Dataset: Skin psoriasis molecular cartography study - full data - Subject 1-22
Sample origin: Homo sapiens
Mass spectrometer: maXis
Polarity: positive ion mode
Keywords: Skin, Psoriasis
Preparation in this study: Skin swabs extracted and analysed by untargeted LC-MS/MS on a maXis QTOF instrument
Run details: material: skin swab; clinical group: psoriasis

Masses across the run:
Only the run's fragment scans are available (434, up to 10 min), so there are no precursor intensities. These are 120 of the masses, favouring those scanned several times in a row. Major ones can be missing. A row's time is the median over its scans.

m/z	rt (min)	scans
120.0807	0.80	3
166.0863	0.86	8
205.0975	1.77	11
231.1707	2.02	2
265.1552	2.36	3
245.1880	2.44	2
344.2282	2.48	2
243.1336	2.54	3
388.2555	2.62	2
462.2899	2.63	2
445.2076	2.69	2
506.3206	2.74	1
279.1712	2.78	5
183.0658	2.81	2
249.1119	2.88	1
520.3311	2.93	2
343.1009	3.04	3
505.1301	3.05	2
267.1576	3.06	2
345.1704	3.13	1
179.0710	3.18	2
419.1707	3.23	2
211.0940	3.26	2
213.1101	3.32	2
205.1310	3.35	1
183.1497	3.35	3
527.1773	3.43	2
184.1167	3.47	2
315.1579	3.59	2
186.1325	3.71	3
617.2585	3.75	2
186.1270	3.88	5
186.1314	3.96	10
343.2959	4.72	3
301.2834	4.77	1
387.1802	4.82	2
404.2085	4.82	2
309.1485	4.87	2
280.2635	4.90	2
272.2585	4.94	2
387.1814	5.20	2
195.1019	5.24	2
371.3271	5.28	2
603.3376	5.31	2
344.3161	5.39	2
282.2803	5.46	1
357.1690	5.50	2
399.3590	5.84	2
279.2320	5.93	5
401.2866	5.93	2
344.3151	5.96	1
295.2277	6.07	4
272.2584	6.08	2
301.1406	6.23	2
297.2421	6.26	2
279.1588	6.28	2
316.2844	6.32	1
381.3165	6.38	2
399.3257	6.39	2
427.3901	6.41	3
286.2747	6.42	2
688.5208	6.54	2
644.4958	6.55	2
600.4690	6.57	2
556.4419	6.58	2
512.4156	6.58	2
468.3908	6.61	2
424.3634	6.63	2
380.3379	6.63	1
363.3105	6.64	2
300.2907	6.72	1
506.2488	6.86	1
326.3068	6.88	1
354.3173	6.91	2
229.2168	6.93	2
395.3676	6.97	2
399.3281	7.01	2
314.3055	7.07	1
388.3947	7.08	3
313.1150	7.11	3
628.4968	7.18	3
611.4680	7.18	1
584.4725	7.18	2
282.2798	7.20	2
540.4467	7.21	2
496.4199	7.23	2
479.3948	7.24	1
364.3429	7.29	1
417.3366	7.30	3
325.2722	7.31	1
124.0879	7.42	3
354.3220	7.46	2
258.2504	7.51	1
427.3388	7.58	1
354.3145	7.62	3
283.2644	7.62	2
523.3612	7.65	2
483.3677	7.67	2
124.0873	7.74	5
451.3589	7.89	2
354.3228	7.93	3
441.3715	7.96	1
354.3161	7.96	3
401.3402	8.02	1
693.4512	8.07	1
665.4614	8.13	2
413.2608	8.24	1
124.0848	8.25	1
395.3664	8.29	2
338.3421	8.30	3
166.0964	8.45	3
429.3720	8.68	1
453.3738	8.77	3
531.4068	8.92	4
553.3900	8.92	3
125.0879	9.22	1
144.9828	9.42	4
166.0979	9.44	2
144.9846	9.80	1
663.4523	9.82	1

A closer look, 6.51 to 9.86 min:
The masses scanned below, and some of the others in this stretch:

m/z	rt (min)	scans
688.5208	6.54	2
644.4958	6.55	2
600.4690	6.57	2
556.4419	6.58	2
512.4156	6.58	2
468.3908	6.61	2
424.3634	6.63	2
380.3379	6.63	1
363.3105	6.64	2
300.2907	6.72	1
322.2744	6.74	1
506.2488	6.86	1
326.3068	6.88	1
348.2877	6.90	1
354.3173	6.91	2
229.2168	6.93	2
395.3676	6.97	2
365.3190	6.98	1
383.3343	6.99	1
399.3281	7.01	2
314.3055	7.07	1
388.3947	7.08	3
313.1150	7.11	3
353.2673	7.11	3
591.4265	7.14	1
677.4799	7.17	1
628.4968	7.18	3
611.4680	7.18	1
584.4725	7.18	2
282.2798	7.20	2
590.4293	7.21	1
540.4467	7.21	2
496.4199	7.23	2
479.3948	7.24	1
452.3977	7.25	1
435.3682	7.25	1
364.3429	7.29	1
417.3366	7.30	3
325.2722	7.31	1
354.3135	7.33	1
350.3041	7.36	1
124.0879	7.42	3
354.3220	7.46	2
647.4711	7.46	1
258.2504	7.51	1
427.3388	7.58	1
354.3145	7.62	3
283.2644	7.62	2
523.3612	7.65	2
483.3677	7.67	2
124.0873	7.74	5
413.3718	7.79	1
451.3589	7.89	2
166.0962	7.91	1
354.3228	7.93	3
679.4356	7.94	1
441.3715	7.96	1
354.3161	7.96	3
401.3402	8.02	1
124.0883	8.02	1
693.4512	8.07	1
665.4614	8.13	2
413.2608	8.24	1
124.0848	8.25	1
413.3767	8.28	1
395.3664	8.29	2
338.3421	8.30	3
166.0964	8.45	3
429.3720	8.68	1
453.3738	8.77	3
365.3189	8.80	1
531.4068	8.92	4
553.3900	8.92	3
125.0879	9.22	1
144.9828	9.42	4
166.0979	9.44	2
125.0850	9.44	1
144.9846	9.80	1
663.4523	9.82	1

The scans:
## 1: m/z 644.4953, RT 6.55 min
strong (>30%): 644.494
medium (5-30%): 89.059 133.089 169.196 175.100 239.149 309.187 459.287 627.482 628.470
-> The ion is C32H70NO11+. A better scan would help confirm this.

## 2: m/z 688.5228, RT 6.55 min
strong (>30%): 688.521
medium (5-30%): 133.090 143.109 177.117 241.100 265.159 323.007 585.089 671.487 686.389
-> Ion formula probably C34H74NO12+. A better scan would help confirm this.

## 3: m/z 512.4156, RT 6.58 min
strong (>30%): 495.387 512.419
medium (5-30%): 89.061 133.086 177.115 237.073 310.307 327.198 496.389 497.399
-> [M+NH4]+ of C26H54O8; a weak lead is Dodecylheptaglycol, CCCCCCCCCCCCOCCOCCOCCOCCOCCOCCOCCO or something close to it. A better scan would help confirm this.
Peaks: m/z 512.419 C26H58NO8+ precursor; m/z 495.387 C26H55O8+ loss of NH3; m/z 133.086 C6H13O3+; m/z 89.061 C4H9O2+

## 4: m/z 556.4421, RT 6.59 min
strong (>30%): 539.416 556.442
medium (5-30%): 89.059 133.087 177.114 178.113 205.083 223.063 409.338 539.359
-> Ion formula probably C28H62NO9+. A better scan would help confirm this.

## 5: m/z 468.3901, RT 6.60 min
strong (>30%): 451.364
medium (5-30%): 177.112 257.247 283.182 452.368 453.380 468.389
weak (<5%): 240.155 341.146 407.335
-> Ion C24H54NO7+, likely [M+NH4]+ of C24H50O7; structure open. A better scan would help confirm this.
Chance of each structure for C24H50O7 [M+NH4]+: Hexaethylene glycol monododecyl ether, CCCCCCCCCCCCOCCOCCOCCOCCOCCOCCO: 24%; none of these: 76%
Peaks: m/z 468.389 C24H54NO7+ precursor; m/z 451.364 C24H51O7+ loss of NH3; m/z 257.247 C16H33O2+

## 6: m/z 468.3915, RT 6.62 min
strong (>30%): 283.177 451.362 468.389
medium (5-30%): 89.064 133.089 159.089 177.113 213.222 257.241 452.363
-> The ion is C24H54NO7+. Likely class: Organooxygen compounds.
Peaks: m/z 468.389 C24H54NO7+ precursor; m/z 451.362 C24H51O7+ loss of NH3; m/z 283.177 C12H27O7+; m/z 213.222 C14H29O+

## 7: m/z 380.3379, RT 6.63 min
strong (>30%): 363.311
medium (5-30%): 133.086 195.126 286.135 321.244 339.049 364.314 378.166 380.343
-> [M+NH4]+ of C20H42O5; probably 3,6,9,12-Tetraoxatetracosan-1-ol, CCCCCCCCCCCCOCCOCCOCCOCCO or a near isomer.
Peaks: m/z 363.311 C20H43O5+ loss of NH3

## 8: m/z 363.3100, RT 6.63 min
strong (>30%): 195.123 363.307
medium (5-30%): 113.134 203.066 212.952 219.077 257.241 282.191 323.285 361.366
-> Appears at about the same time as scan 7, and the two masses fit one molecule, C20H42O5, as [M+NH4]+ there and [M+H]+ here. [M+H]+ of C20H42O5; a weak lead is 3,6,9,12-Tetraoxatetracosan-1-ol, CCCCCCCCCCCCOCCOCCOCCOCCO or something close to it.

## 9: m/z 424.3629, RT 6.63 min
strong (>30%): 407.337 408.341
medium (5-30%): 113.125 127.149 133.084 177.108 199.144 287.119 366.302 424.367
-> [M+NH4]+ of C22H46O6; probably Laureth-5, CCCCCCCCCCCCOCCOCCOCCOCCOCCO or a near isomer.

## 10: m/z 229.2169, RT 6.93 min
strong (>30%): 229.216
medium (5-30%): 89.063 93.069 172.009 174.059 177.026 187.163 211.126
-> The ion is C14H29O2+. A better scan would help confirm this.

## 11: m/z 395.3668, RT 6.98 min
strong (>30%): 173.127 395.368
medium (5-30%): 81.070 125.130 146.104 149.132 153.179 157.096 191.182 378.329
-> Ion formula probably C29H47+. A better scan would help confirm this.

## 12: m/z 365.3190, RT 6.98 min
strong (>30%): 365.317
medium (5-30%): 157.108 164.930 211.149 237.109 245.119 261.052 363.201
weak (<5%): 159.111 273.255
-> Ion formula probably C25H42Na+. This ion alone may not settle the call.

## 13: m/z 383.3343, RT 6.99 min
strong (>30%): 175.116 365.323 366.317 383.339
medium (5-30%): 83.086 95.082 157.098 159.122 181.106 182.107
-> Losses from the precursor: H2O to 365.323. Low-mass fragments fit 83.086 C6H11+.

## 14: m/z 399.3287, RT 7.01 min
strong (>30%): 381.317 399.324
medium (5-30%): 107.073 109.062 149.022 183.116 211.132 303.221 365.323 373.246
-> Ion formula probably C27H43O2+. A better scan would help confirm this. Much of the strong signal is not assigned to this ion.

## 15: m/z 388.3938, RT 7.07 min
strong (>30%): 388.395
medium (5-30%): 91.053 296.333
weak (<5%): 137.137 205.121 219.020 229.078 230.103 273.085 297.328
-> The ion is C27H50N+.

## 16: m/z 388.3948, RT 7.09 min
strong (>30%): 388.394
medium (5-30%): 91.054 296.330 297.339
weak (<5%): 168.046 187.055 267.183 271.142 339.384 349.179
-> [M]+ of C27H50N; probably N-Benzyldimethylstearyl ammonium, CCCCCCCCCCCCCCCCCC[N+](C)(C)Cc1ccccc1 or a near isomer. Likely class: Benzene and substituted derivatives.
Peaks: m/z 388.394 C27H50N+ precursor; m/z 296.330 C20H42N+ loss of C7H8; m/z 91.054 C7H7+

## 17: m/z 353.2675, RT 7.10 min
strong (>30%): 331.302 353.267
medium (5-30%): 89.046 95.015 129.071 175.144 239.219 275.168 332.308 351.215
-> Ion formula probably C19H38NaO4+. This ion alone may not settle the call. Much of the strong signal is not assigned to this ion.

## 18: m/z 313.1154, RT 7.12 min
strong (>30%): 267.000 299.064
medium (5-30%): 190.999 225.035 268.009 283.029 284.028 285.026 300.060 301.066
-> Reads as siloxane background ion.

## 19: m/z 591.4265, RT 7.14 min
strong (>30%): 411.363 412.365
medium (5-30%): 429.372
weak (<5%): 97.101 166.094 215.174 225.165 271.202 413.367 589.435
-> Ion C35H59O7+, likely [M+H]+ of C35H58O7; structure open.
Chance of each structure for C35H58O7 [M+H]+: CCC(CCC(C)C1CCC2C3C(=O)C=C4CC(OC5OC(CO)C(O)C(O)C5O)CCC4(C)C3CCC12C)C(C)C: 47%; none of these: 53%
Peaks: m/z 429.372 C29H49O2+; m/z 411.363 C29H47O+

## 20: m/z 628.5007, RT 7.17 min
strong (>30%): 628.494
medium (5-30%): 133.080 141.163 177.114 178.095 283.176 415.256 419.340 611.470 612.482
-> Ion formula probably C32H70NO10+. A better scan would help confirm this.
Peaks: m/z 628.494 C32H70NO10+ precursor; m/z 611.470 C32H67O10+ loss of NH3; m/z 415.256 C18H39O10+; m/z 283.176 C12H27O7+; m/z 177.114 C11H15NO+•; m/z 141.163 C10H21+

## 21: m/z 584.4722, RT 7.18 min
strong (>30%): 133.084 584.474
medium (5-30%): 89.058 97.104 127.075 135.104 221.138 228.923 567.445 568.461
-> Ion formula probably C30H66NO9+.

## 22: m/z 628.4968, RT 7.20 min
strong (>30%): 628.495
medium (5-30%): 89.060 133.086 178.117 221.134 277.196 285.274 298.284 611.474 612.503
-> Ion formula probably C32H70NO10+.
Peaks: m/z 628.495 C32H70NO10+ precursor; m/z 611.474 C32H67O10+ loss of NH3; m/z 277.196 C21H25+; m/z 133.086 C6H13O3+; m/z 89.060 C4H9O2+

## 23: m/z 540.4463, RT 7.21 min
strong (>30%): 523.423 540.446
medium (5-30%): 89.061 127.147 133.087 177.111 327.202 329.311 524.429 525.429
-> [M+NH4]+ of C28H58O8; a weak lead is CCCCCCCCCCCCCCOCCOCCOCCOCCOCCOCCOCCO or something close to it.
Peaks: m/z 540.446 C28H62NO8+ precursor; m/z 523.423 C28H59O8+ loss of NH3; m/z 327.202 C14H31O8+; m/z 127.147 C9H19+

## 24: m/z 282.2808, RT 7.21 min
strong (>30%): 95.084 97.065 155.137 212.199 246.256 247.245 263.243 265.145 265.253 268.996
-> Ion formula probably C18H36NO+. A better scan would help confirm this.

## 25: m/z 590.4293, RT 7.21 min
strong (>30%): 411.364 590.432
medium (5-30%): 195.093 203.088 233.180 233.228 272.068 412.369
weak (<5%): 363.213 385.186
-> No annotation.

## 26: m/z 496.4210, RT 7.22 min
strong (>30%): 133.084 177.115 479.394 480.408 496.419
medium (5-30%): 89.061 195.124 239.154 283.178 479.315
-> Ion formula probably C26H58NO7+.
Peaks: m/z 496.419 C26H58NO7+ precursor; m/z 479.394 C26H55O7+ loss of NH3; m/z 195.124 C11H17NO2+•

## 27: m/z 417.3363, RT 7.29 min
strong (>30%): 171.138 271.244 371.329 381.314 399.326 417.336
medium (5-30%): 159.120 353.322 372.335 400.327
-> The ion is C27H45O3+.
Chance of each structure for C27H44O3 [M+H]+: DHCEO, CC(C)CCCC(C)C1CCC2C3=CC(=O)C4(O)CC(O)CCC4(C)C3CCC21C: 7%; CC(C)CCCC(C)C1CCC2C(CC(=O)O)C(C3(C)CCC=CC3=O)CCC12C: 4%; CC(C)CCCC(C)C1CCC2C3=C(CCC21C)C1(C)CCC(O)CC1(C)C(=O)O3: 4%; CC(C)CCCC(C)C1CCC2C3CC(=O)OC4CC(=O)CCC4(C)C3CCC12C: 3%; none of these: 82%
Peaks: m/z 417.336 C27H45O3+ precursor; m/z 399.326 C27H43O2+ loss of H2O; m/z 381.314 C27H41O+ loss of 2 H2O; m/z 371.329 C26H43O+ loss of CH2O2; m/z 353.322 C26H41+ loss of CH2O2 + H2O; m/z 171.138 C10H19O2+

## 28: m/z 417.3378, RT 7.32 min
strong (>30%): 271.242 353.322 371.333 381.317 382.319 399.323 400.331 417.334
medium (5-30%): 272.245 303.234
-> Ion formula probably C27H45O3+.
Chance of each structure for C27H44O3 [M+H]+: CC(C)CCCC(C)C1CCC2C(CC(=O)O)C(C3(C)CCC=CC3=O)CCC12C: 16%; 5alpha,8alpha-epidioxycholest-6-en-3beta-ol, CC(C)CCCC(C)C1CCC2C1(C)CCC1C23C=CC2(CC(O)CCC12C)OO3: 7%; CC(C)CCCC(C)C1CCC2C3CC(=O)OC4CC(=O)CCC4(C)C3CCC12C: 6%; CCCCCCCCC1CCC2C(=CC=O)C(C3(C)CCC(O)CC3=O)CCC12C: 4%; none of these: 67%
Peaks: m/z 417.334 C27H45O3+ precursor; m/z 400.331 C27H44O2+•; m/z 399.323 C27H43O2+ loss of H2O; m/z 381.317 C27H41O+ loss of 2 H2O; m/z 371.333 C26H43O+ loss of CH2O2; m/z 353.322 C26H41+ loss of CH2O2 + H2O; m/z 303.234 C20H31O2+; m/z 271.242 C20H31+

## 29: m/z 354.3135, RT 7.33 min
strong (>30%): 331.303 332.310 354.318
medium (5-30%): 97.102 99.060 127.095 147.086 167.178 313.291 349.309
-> Low-mass fragments fit 167.178 C12H23+, 97.102 C7H13+.

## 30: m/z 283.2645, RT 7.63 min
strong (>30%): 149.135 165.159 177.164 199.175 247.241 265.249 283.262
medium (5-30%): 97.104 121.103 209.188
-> Ion C18H35O2+, likely [M+H]+ of C18H34O2; structure open. Much of the strong signal is not assigned to this ion.

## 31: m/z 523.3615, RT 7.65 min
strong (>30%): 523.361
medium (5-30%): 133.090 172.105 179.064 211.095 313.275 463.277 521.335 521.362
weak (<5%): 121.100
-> The ion is C28H52NaO7+. A better scan would help confirm this.

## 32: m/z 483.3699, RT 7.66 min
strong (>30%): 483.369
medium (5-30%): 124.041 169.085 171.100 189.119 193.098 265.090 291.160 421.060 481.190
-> Ion formula probably C28H51O6+. May be an in-source fragment.

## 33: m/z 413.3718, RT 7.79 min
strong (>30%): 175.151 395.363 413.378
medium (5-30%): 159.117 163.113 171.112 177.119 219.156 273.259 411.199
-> Losses from the precursor: H2O to 395.363. Low-mass fragments fit 163.113 C11H15O+, 159.117 C12H15+.

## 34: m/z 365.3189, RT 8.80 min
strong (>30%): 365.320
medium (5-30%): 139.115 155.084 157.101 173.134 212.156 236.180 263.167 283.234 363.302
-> Low-mass fragments fit 157.101 C12H13+.

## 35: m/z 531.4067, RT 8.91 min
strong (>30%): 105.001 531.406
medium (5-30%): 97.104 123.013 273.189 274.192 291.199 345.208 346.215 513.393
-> C30H58O5S, [M+H]+: CCCCCCCCCCCCOC(=O)CCSCCC(=O)OCCCCCCC(O)CCCCC or an isomer (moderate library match). The spectrum does not place double bonds or branches. Belongs to Carboxylic acids and derivatives.
Peaks: m/z 531.406 C30H59O5S+ precursor; m/z 513.393 C30H57O4S+ loss of H2O; m/z 345.208 C18H33O4S+; m/z 291.199 C15H31O3S+; m/z 273.189 C15H29O2S+; m/z 105.001 C3H5O2S+

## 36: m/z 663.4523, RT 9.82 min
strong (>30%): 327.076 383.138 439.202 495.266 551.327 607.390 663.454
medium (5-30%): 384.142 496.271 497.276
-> C42H63O4P, [M+H]+: Tris(2,4-di-tert-butylphenyl)phosphate or an isomer (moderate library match). CC(C)(C)c1ccc(OP(=O)(Oc2ccc(C(C)(C)C)cc2C(C)(C)C)Oc2ccc(C(C)(C)C)cc2C(C)(C)C)c(C(C)(C)C)c1. Belongs to Organic acids and derivatives > Organic phosphoric acids and derivatives.
Peaks: m/z 663.454 C42H64O4P+ precursor; m/z 607.390 C38H56O4P+ loss of C4H8; m/z 551.327 C34H48O4P+; m/z 495.266 C30H40O4P+; m/z 439.202 C26H32O4P+; m/z 383.138 C22H24O4P+; m/z 327.076 C18H16O4P+

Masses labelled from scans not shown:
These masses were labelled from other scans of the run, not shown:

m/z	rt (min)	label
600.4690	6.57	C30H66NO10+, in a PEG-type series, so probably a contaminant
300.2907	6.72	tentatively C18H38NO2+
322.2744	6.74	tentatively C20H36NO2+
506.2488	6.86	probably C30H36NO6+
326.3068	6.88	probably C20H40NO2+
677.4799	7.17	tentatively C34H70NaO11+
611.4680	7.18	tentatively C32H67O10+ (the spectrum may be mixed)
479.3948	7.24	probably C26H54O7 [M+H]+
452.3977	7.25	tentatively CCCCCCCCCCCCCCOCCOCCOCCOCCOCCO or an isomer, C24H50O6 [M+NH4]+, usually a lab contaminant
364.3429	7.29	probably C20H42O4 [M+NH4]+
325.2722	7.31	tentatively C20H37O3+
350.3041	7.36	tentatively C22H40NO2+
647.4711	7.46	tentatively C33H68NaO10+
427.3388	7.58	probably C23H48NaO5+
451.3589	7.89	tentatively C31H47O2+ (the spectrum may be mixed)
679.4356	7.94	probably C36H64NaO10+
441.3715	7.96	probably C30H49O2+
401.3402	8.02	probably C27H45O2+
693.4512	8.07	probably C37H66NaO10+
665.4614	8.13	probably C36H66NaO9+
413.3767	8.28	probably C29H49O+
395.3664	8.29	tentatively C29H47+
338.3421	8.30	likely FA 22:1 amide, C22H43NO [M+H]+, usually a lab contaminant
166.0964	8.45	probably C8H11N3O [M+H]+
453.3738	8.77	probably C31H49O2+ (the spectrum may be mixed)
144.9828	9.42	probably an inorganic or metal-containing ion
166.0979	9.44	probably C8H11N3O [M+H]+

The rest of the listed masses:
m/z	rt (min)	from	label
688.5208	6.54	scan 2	tentatively C34H74NO12+, in a PEG-type series, so probably a contaminant
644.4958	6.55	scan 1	probably C32H70NO11+, in a PEG-type series, so probably a contaminant
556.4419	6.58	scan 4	tentatively C28H62NO9+, in a PEG-type series, so probably a contaminant
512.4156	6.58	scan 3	tentatively Dodecylheptaglycol or an isomer, C26H54O8 [M+NH4]+, usually a lab contaminant
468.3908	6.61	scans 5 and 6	probably C24H50O7 [M+NH4]+, in a PEG-type series, so probably a contaminant
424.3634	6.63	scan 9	likely Laureth-5 or an isomer, C22H46O6 [M+NH4]+, usually a lab contaminant
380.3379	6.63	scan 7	likely 3,6,9,12-Tetraoxatetracosan-1-ol or an isomer, C20H42O5 [M+NH4]+, usually a lab contaminant
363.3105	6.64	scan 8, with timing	probably [M+H]+ of the molecule that gives 380.3379 (likely 3,6,9,12-Tetraoxatetracosan-1-ol or an isomer), usually a lab contaminant
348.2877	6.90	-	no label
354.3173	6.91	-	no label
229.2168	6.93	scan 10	probably C14H29O2+
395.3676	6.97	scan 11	tentatively C29H47+
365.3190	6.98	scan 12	tentatively C25H42Na+
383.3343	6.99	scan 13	no label
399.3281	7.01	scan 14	tentatively C27H43O2+ (the spectrum may be mixed)
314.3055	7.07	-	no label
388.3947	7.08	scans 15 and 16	likely N-Benzyldimethylstearyl ammonium or an isomer, C27H50N [M]+, usually a lab contaminant
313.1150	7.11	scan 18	probably a siloxane background ion
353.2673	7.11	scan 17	tentatively C19H38NaO4+ (the spectrum may be mixed)
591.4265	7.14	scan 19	probably C35H58O7 [M+H]+
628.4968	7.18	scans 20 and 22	tentatively C32H70NO10+
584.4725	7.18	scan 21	tentatively C30H66NO9+
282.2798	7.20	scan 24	tentatively C18H36NO+
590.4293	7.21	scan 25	no label
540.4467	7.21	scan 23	tentatively CCCCCCCCCCCCCCOCCOCCOCCOCCOCCOCCOCCO or an isomer, C28H58O8 [M+NH4]+, usually a lab contaminant
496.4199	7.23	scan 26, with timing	probably [M+NH4]+ of the molecule that gives 479.3948 (C26H54O7)
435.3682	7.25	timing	probably [M+H]+ of the molecule that gives 452.3977 (tentatively CCCCCCCCCCCCCCOCCOCCOCCOCCOCCO or an isomer), usually a lab contaminant
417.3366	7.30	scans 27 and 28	C27H45O3+
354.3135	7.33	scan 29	no label
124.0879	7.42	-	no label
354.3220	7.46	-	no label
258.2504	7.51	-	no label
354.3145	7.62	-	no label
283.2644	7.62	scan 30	probably C18H34O2 [M+H]+ (the spectrum may be mixed)
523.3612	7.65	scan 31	probably C28H52NaO7+
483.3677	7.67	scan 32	tentatively C28H51O6+
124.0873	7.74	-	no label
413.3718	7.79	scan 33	no label
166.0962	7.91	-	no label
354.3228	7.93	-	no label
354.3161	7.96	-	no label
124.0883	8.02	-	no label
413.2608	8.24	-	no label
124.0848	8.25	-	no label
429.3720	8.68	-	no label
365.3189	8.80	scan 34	no label
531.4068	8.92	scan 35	tentatively CCCCCCCCCCCCOC(=O)CCSCCC(=O)OCCCCCCC(O)CCCCC or an isomer, C30H58O5S [M+H]+, usually a lab contaminant
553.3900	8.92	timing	probably [M+Na]+ of the molecule that gives 531.4068 (tentatively CCCCCCCCCCCCOC(=O)CCSCCC(=O)OCCCCCCC(O)CCCCC or an isomer), usually a lab contaminant
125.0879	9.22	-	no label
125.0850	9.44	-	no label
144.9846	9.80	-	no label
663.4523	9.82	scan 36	tentatively Tris(2,4-di-tert-butylphenyl)phosphate or an isomer, C42H63O4P [M+H]+, usually a lab contaminant

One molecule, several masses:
- At 6.63 min, 2 masses probably come from one molecule, likely 3,6,9,12-Tetraoxatetracosan-1-ol or an isomer (C20H42O5), usually a lab contaminant: 380.3379 [M+NH4]+ and 363.3105 [M+H]+.
- At 7.24 min, 2 masses probably come from one molecule, C26H54O7: 479.3948 [M+H]+ and 496.4199 [M+NH4]+.
- At 7.25 min, 2 masses probably come from one molecule, tentatively CCCCCCCCCCCCCCOCCOCCOCCOCCOCCO or an isomer (C24H50O6), usually a lab contaminant: 452.3977 [M+NH4]+ and 435.3682 [M+H]+.
- At 8.92 min, 2 masses probably come from one molecule, tentatively CCCCCCCCCCCCOC(=O)CCSCCC(=O)OCCCCCCC(O)CCCCC or an isomer (C30H58O5S), usually a lab contaminant: 531.4068 [M+H]+ and 553.3900 [M+Na]+.